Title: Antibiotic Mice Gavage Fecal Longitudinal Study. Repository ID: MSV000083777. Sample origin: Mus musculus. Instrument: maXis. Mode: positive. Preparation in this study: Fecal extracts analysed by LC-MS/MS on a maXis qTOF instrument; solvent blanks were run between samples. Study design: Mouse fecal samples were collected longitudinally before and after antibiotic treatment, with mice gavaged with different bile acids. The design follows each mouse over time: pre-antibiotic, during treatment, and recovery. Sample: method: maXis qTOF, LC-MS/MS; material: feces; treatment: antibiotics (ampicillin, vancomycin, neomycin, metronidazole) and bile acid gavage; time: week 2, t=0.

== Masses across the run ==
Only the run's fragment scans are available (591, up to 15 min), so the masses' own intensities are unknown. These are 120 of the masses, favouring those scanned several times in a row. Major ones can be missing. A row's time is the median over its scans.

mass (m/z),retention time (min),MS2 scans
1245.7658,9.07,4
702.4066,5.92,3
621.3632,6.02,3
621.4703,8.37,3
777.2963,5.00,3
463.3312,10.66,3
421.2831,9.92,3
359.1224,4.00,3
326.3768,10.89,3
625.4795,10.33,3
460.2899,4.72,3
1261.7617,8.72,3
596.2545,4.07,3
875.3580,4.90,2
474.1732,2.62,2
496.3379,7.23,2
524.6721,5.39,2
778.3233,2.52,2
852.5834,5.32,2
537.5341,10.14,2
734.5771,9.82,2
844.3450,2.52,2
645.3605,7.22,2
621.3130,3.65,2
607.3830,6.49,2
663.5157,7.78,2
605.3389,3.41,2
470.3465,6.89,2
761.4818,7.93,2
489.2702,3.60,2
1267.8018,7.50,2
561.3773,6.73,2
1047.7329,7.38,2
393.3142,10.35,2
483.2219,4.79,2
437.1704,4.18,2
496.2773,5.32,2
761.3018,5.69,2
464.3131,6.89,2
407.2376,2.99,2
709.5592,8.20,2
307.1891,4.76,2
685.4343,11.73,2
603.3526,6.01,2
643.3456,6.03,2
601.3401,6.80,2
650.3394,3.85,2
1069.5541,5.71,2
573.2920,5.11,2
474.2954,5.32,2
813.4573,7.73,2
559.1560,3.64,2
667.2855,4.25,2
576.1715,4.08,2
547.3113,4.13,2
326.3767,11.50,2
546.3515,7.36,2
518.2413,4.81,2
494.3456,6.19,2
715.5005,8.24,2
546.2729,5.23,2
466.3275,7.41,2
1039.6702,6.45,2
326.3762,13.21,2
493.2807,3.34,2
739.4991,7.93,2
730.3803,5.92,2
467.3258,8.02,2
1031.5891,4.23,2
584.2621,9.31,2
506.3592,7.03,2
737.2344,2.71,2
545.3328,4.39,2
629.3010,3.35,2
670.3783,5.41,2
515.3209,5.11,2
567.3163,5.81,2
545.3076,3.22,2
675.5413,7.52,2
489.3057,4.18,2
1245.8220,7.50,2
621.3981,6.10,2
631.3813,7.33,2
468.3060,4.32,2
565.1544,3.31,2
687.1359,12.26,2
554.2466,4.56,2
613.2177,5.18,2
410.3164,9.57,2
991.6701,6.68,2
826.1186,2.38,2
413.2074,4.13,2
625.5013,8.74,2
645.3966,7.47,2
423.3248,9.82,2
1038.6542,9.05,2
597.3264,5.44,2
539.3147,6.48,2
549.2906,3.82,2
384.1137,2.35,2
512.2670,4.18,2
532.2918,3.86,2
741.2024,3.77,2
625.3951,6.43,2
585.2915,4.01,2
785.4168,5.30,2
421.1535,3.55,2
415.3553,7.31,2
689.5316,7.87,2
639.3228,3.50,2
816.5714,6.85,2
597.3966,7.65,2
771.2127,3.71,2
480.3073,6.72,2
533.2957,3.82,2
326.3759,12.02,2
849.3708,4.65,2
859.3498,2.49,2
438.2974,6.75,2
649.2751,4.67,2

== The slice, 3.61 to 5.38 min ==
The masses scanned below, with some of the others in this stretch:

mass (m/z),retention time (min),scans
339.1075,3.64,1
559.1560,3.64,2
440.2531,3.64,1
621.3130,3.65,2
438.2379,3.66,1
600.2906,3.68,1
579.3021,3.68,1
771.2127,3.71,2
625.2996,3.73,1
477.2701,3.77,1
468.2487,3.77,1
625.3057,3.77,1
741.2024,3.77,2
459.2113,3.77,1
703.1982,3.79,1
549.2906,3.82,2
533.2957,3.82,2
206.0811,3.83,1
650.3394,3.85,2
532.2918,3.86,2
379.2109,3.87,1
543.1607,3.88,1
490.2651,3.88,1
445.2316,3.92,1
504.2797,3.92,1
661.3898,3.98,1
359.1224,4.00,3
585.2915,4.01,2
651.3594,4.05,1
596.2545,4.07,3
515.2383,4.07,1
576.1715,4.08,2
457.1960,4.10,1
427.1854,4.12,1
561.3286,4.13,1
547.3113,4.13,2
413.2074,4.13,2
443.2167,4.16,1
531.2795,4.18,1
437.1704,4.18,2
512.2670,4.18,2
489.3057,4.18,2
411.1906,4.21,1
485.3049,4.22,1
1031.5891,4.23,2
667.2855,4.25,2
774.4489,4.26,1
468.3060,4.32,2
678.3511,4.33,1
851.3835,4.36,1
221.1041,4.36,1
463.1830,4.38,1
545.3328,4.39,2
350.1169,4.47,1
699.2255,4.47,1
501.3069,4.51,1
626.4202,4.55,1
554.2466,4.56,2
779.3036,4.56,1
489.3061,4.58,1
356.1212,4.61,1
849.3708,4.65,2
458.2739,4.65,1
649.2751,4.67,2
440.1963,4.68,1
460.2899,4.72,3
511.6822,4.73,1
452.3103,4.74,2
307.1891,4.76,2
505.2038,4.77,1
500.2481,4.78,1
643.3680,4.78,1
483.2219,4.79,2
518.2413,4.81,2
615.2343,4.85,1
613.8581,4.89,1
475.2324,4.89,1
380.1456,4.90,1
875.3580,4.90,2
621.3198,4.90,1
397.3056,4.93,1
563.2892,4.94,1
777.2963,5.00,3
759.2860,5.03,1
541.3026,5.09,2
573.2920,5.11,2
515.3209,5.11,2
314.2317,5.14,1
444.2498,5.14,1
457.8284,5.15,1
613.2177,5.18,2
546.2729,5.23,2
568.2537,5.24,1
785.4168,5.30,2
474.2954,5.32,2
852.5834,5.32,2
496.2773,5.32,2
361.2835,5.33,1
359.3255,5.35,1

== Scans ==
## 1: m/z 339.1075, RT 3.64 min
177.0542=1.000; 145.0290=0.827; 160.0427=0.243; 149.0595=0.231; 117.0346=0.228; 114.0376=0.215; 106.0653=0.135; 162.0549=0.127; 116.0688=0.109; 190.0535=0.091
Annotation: Losses from the precursor: C6H10O5 to 177.0542. Likely formula C16H18O8 ([M+H]+, ion C16H19O8+). Class: Cinnamic acids and derivatives.

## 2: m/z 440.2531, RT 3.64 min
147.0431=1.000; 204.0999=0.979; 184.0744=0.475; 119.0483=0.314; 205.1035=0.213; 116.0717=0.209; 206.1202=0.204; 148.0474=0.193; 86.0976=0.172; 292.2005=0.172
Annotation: No annotation.

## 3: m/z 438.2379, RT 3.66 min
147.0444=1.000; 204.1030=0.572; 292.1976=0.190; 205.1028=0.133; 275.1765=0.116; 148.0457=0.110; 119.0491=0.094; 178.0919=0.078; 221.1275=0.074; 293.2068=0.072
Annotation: The ion is C25H32N3O4+. A better scan would help confirm this.

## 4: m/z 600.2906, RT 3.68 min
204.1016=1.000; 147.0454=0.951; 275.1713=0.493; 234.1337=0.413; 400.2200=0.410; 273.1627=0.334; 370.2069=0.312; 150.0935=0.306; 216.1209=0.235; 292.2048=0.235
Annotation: Likely formula C31H41N3O9 ([M+H]+, ion C31H42N3O9+).
Structure candidates for C31H41N3O9 [M+H]+, most likely first:
  O=C(C=Cc1ccc(O)cc1)NCCCN(CCCCNCC(=O)C(O)C(O)C(O)CO)C(=O)C=Cc1ccc(O)cc1 (in silico) (0.15)
  something else (0.85)

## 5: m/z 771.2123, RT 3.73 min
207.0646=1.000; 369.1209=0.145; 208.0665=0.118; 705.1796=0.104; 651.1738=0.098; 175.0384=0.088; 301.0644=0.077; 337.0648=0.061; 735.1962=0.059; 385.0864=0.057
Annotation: The ion is C37H39O18+.

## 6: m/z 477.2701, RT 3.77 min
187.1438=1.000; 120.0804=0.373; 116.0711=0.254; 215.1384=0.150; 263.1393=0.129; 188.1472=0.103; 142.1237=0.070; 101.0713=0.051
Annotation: Likely formula C24H36N4O6 ([M+H]+, ion C24H37N4O6+). Class: Polypeptides.
Structure candidates for C24H36N4O6 [M+H]+, most likely first:
  CCC(C)C(NC(=O)C(N)C(C)O)C(=O)NC(Cc1ccccc1)C(=O)N1CCCC1C(=O)O (in silico) (0.13)
  CC(C)CC(NC(=O)C(N)C(C)O)C(=O)NC(Cc1ccccc1)C(=O)N1CCCC1C(=O)O (in silico) (0.08)
  something else (0.79)

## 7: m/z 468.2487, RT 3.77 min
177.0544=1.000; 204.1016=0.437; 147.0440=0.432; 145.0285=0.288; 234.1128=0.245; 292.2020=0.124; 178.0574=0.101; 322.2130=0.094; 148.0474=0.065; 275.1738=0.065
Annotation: Tentatively COc1cc(C=CC(=O)NCCCCN(CCCN)C(=O)C=Cc2ccc(O)cc2)ccc1O or a related isomer (C26H33N3O5, [M+H]+). Class: Cinnamic acids and derivatives.
Structure candidates for C26H33N3O5 [M+H]+, most likely first:
  COc1cc(C=CC(=O)NCCCCN(CCCN)C(=O)C=Cc2ccc(O)cc2)ccc1O (0.12)
  COc1cc(C=CC(=O)NCCCCNCCCNC(=O)C=Cc2ccc(O)cc2)ccc1O (0.11)
  COc1cc(C=CC(=O)N(CCCCN)CCCNC(=O)C=Cc2ccc(O)cc2)ccc1O (0.10)
  COc1cc(C=CC(=O)NCCCNCCCCNC(=O)C=Cc2ccc(O)cc2)ccc1O (0.05)
  something else (0.62)

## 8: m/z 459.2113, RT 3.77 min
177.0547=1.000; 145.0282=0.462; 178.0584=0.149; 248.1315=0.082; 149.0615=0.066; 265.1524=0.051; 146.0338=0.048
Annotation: Ion formula probably C24H31N2O7+.

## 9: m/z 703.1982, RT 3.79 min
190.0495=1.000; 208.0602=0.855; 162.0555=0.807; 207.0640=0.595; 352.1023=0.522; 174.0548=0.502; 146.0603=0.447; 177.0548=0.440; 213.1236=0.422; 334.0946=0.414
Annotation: Possibly a dimer of the ion at 352.1023.

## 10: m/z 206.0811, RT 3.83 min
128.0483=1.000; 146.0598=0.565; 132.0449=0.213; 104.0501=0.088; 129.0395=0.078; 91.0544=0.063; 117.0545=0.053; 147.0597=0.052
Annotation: Losses from the precursor: C2H4O2 to 146.0598. Ion formula probably C11H12NO3+. This spectrum alone may not be enough to confirm it.

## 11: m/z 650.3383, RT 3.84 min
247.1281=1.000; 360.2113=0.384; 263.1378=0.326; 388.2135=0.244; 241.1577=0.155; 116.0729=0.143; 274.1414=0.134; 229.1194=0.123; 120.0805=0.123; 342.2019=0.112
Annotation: Likely formula C31H47N5O10 ([M+H]+, ion C31H48N5O10+).

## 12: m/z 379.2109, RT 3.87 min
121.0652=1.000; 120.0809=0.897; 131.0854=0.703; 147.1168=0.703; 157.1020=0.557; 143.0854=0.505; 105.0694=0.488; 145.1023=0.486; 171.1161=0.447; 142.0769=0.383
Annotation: Fragments with one fitting formula: 147.1168 C11H15+, 143.0854 C11H11+, 131.0854 C10H11+, 121.0652 C8H9O+, 120.0809 C8H10N+. Often a marker: 120.0809 (phenylalanine immonium); isomers are possible.

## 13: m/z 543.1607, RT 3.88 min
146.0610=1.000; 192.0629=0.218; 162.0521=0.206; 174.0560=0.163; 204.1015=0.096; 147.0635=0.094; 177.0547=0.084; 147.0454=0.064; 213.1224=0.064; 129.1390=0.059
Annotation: Fragments with one fitting formula: 129.1390 C7H17N2+.

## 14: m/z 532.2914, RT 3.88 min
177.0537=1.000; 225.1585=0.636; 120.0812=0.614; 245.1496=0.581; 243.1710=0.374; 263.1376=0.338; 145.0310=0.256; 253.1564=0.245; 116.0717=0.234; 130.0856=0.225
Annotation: Fragments with one fitting formula: 120.0812 C8H10N+. Often a marker: 120.0812 (phenylalanine immonium); isomers are possible.

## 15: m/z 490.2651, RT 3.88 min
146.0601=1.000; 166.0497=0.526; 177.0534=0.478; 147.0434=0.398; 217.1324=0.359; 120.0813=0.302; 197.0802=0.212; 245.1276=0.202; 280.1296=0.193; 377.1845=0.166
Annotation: Likely formula C24H35N5O6 ([M+H]+, ion C24H36N5O6+).

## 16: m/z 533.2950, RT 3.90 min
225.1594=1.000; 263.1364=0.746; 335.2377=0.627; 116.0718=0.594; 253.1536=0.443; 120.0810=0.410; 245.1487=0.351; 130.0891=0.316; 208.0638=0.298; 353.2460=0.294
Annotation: Ion formula probably C27H41N4O7+. A better scan would help confirm this.

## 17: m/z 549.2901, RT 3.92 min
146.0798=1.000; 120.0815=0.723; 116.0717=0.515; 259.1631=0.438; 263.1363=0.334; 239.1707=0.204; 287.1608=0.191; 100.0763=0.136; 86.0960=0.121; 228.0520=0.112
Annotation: Ion formula probably C27H41N4O8+.

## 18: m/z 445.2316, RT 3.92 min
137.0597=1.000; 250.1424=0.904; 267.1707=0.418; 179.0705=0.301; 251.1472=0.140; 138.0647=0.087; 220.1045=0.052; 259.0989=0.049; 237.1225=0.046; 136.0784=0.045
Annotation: Tentatively JBIR-94, COc1cc(CCC(=O)NCCCCNC(=O)CCc2ccc(O)c(OC)c2)ccc1O (C24H32N2O6, [M+H]+). Class: Phenols.
Structure candidates for C24H32N2O6 [M+H]+, most likely first:
  JBIR-94, COc1cc(CCC(=O)NCCCCNC(=O)CCc2ccc(O)c(OC)c2)ccc1O (0.58)
  COc1ccc(CCC(=O)NCCCCNC(=O)CCc2ccc(OC)c(O)c2)cc1O (in silico) (0.03)
  something else (0.39)

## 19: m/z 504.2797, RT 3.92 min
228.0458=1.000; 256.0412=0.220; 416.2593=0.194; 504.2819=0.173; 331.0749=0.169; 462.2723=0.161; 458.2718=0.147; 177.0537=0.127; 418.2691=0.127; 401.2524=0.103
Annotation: Ion formula probably C24H42NO10+. This spectrum alone may not be enough to confirm it.

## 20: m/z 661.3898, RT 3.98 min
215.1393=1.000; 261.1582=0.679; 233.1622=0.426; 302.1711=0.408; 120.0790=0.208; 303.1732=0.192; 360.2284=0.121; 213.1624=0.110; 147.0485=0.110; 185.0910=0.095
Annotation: Likely formula C33H52N6O8 ([M+H]+, ion C33H53N6O8+).
Structure candidates for C33H52N6O8 [M+H]+, most likely first:
  CC(C)CC(NC(=O)C(N)Cc1ccccc1)C(=O)NC(C(=O)NC(CO)C(=O)N1CCCC1C(=O)NC(C(=O)O)C(C)C)C(C)C (in silico) (0.09)
  CCC(C)C(NC(=O)C(N)Cc1ccccc1)C(=O)NC(C(=O)NC(CO)C(=O)N1CCCC1C(=O)NC(C(=O)O)C(C)C)C(C)C (in silico) (0.05)
  something else (0.86)

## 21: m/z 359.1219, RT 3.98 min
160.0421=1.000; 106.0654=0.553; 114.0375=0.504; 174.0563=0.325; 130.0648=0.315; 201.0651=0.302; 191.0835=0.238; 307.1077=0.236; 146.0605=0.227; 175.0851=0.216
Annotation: Fragments with one fitting formula: 130.0648 C9H8N+, 106.0654 C7H8N+. Often a marker: 130.0648 (indole methylene); isomers are possible.

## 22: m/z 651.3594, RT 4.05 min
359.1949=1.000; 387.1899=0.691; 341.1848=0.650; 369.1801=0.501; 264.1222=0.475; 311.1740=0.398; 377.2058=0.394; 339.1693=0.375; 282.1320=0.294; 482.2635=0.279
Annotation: Likely formula C32H50N4O10 ([M+H]+, ion C32H51N4O10+).
Structure candidates for C32H50N4O10 [M+H]+, most likely first:
  CC(C)CC(NC(=O)C(Cc1ccccc1)NCC(=O)C(O)C(O)C(O)CO)C(=O)NC(CC(C)C)C(=O)N1CCCC1C(=O)O (in silico) (0.18)
  something else (0.82)

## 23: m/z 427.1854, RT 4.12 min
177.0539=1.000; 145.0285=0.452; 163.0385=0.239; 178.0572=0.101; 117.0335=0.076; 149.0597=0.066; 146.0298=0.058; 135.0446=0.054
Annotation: Likely formula C23H26N2O6 ([M+H]+, ion C23H27N2O6+).
Structure candidates for C23H26N2O6 [M+H]+, most likely first:
  COc1cc(C=CC(=O)NCCCCNC(=O)C=Cc2ccc(O)c(O)c2)ccc1O (in silico) (0.20)
  something else (0.80)

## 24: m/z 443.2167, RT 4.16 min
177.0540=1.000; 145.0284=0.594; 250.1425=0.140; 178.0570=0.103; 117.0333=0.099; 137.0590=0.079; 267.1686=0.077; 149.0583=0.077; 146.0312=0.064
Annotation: The ion is C24H31N2O6+. Class: Cinnamic acids and derivatives.

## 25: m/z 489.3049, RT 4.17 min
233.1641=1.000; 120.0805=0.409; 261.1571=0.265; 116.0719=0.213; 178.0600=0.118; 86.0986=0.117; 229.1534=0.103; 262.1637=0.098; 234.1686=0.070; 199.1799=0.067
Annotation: Likely formula C26H40N4O5 ([M+H]+, ion C26H41N4O5+).

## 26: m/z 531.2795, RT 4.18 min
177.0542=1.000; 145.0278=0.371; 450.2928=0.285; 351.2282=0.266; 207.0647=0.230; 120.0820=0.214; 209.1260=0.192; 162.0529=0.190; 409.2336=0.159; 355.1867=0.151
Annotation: Not annotated.

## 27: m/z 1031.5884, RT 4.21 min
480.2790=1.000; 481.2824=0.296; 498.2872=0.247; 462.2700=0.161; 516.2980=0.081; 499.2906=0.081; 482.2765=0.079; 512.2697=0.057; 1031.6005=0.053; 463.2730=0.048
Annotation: The ion is C52H91N2O14S2+. Class: Steroids and steroid derivatives.

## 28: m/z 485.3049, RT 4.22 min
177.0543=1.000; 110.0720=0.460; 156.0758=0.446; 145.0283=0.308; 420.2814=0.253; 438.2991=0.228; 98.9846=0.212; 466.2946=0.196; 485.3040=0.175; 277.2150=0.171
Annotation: Unassigned.

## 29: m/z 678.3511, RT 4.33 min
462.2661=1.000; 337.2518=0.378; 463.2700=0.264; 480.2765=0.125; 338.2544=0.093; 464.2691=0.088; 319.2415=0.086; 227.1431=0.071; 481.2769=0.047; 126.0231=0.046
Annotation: Likely formula C32H55NO12S ([M+H]+, ion C32H56NO12S+).
Structure candidates for C32H55NO12S [M+H]+, most likely first:
  CC(CCC(=O)NCCS(=O)(=O)O)C1CCC2C3C(O)CC4CC(OC5OC(CO)C(O)C(O)C5O)CCC4(C)C3CC(O)C12C (0.43)
  something else (0.57)

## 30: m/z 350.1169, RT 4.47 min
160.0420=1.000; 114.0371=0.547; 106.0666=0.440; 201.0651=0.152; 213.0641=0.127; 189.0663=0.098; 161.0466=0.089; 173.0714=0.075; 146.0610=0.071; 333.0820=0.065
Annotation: Likely Ampicillin, CC1(C)SC2C(NC(=O)C(N)c3ccccc3)C(=O)N2C1C(=O)O or a close isomer (C16H19N3O4S, [M+H]+). Class: Lactams.

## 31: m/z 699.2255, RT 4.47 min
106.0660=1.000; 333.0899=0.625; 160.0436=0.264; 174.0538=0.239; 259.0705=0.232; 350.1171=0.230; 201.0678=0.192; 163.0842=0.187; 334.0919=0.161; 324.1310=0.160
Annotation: Elutes with scan 30, and the two masses fit one molecule, C16H19N3O4S, as [M+H]+ there and [2M+H]+ here. Without that clue: Likely CC1(C)SC(C(NC(=O)C(N)c2ccccc2)C(=O)NC(C(=O)NC2C(=O)N3C2SC(C)(C)C3C(=O)O)c2ccccc2)NC1C(=O)O or a close isomer (C32H38N6O8S2, [M+H]+). Class: Peptidomimetics.

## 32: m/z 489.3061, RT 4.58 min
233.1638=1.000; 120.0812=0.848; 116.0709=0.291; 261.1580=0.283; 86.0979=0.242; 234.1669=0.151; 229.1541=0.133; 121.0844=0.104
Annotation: The ion is C26H41N4O5+. Class: Polypeptides.

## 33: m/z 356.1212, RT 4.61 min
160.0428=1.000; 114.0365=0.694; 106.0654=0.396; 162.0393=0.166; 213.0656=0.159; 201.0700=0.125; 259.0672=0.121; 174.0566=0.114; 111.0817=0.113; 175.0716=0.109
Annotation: Fragments with one fitting formula: 106.0654 C7H8N+.

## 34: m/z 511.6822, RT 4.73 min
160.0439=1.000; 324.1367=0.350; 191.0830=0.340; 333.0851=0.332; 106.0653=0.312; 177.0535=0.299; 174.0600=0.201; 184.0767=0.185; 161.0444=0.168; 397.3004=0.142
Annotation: Fragments with one fitting formula: 106.0653 C7H8N+.

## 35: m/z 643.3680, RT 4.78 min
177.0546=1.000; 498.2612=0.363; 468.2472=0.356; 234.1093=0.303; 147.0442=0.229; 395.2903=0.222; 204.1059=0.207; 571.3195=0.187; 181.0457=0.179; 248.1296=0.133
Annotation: No confident match or formula.

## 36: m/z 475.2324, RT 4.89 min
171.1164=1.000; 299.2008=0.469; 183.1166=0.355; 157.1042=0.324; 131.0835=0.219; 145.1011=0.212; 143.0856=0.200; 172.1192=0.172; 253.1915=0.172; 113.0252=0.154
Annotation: The ion is C26H35O8+.

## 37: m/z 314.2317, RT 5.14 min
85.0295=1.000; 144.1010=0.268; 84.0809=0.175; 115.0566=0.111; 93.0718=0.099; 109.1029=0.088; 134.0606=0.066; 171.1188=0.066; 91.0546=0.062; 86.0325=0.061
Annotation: Ion formula probably C17H32NO4+.

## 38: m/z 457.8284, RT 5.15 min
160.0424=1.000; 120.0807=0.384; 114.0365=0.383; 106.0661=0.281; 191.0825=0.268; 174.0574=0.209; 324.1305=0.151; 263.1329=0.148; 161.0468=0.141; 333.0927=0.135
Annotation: Fragments with one fitting formula: 120.0807 C8H10N+. Often a marker: 120.0807 (phenylalanine immonium); isomers are possible.

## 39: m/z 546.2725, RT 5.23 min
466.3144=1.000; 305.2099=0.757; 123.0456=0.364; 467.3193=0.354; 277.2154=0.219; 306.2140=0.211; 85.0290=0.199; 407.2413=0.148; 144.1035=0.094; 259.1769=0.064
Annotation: Likely formula C26H43NO9S ([M+H]+, ion C26H44NO9S+).
Structure candidates for C26H43NO9S [M+H]+, most likely first:
  C[N+](C)(C)CC(CC(=O)[O-])OC(=O)CCCCCCCCCCCCc1cc(O)cc(OS(=O)(=O)O)c1 (in silico) (0.22)
  something else (0.78)

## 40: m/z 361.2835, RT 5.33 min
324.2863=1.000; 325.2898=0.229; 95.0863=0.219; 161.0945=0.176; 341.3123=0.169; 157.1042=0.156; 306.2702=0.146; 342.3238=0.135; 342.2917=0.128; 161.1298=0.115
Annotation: Unassigned.

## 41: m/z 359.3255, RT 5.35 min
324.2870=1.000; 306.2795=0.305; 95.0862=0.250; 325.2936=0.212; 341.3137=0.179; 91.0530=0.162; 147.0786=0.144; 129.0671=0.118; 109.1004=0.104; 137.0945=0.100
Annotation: Ion formula probably C20H43N2O3+. This spectrum alone may not be enough to confirm it.

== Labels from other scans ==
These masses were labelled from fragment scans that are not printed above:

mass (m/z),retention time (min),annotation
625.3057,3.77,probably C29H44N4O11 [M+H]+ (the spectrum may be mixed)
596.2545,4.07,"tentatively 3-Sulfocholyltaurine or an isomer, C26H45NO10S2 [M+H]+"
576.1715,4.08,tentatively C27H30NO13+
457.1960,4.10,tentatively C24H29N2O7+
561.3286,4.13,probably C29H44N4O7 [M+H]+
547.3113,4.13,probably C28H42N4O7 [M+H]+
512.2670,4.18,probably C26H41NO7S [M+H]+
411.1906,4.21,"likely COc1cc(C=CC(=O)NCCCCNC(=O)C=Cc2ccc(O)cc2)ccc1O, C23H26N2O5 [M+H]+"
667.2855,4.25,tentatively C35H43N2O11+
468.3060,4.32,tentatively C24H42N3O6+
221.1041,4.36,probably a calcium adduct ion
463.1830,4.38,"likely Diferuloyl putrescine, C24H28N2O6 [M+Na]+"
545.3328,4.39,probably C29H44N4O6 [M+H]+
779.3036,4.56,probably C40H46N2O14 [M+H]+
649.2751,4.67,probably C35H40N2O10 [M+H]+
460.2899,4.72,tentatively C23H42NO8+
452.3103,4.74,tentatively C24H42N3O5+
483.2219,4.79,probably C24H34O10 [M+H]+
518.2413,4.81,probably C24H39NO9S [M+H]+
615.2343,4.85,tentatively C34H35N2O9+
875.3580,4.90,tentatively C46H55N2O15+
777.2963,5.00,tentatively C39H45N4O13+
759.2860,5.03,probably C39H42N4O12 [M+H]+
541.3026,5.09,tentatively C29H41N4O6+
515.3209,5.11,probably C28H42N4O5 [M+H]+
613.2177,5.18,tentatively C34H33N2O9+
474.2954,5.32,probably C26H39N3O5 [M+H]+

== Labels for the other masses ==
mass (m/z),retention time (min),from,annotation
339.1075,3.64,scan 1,probably C16H18O8 [M+H]+
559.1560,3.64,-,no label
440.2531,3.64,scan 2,no label
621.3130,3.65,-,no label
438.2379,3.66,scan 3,probably C25H32N3O4+
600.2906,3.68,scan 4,probably C31H41N3O9 [M+H]+
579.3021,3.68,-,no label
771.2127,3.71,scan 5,C37H39O18+
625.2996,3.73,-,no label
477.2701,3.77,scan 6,probably C24H36N4O6 [M+H]+
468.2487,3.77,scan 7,"tentatively COc1cc(C=CC(=O)NCCCCN(CCCN)C(=O)C=Cc2ccc(O)cc2)ccc1O or an isomer, C26H33N3O5 [M+H]+"
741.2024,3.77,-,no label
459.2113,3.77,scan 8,tentatively C24H31N2O7+
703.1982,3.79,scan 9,no label
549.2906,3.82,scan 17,tentatively C27H41N4O8+
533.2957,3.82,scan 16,tentatively C27H41N4O7+
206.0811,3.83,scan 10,tentatively C11H12NO3+
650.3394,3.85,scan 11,probably C31H47N5O10 [M+H]+
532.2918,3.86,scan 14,no label
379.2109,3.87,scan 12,no label
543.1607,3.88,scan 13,no label
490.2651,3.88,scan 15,probably C24H35N5O6 [M+H]+
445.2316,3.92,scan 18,"tentatively JBIR-94, C24H32N2O6 [M+H]+"
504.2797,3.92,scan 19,tentatively C24H42NO10+
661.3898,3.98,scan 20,probably C33H52N6O8 [M+H]+
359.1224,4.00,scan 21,no label
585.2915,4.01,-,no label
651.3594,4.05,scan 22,probably C32H50N4O10 [M+H]+
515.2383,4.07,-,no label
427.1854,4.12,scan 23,probably C23H26N2O6 [M+H]+
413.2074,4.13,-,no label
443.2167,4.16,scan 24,C24H31N2O6+
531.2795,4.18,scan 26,no label
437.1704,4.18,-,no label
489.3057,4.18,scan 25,probably C26H40N4O5 [M+H]+
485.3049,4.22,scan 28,no label
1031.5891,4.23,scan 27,C52H91N2O14S2+
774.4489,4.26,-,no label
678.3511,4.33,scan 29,probably C32H55NO12S [M+H]+
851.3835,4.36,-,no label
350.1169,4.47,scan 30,"likely Ampicillin or an isomer, C16H19N3O4S [M+H]+"
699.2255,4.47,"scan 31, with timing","likely CC1(C)SC(C(NC(=O)C(N)c2ccccc2)C(=O)NC(C(=O)NC2C(=O)N3C2SC(C)(C)C3C(=O)O)c2ccccc2)NC1C(=O)O or an isomer, C32H38N6O8S2 [M+H]+, though it may just be [2M+H]+ of the molecule that gives 350.1169 (likely Ampicillin or an isomer)"
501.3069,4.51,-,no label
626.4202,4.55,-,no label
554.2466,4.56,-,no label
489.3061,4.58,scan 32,C26H41N4O5+
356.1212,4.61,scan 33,no label
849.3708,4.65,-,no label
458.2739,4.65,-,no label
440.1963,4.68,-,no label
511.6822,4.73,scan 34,no label
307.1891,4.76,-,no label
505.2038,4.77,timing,probably [M+Na]+ of the molecule that gives 483.2219 (C24H34O10)
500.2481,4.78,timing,probably [M+NH4]+ of the molecule that gives 483.2219 (C24H34O10)
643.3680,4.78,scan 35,no label
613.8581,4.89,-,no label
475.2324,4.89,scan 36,C26H35O8+
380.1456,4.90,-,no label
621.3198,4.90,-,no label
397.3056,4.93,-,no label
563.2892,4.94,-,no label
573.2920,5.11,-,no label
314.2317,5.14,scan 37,tentatively C17H32NO4+
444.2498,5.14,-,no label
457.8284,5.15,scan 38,no label
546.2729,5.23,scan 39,probably C26H43NO9S [M+H]+
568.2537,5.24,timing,probably [M+Na]+ of the molecule that gives 546.2729 (C26H43NO9S)
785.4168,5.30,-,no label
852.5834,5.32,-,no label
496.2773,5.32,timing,probably [M+Na]+ of the molecule that gives 474.2954 (C26H39N3O5)
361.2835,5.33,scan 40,no label
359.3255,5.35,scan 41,tentatively C20H43N2O3+

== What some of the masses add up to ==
- At 4.79 min, 3 masses probably come from one molecule, C24H34O10: 483.2219 [M+H]+, 505.2038 [M+Na]+ and 500.2481 [M+NH4]+.
- At 5.23 min, 2 masses probably come from one molecule, C26H43NO9S: 546.2729 [M+H]+ and 568.2537 [M+Na]+.
- At 5.32 min, 2 masses probably come from one molecule, C26H39N3O5: 474.2954 [M+H]+ and 496.2773 [M+Na]+.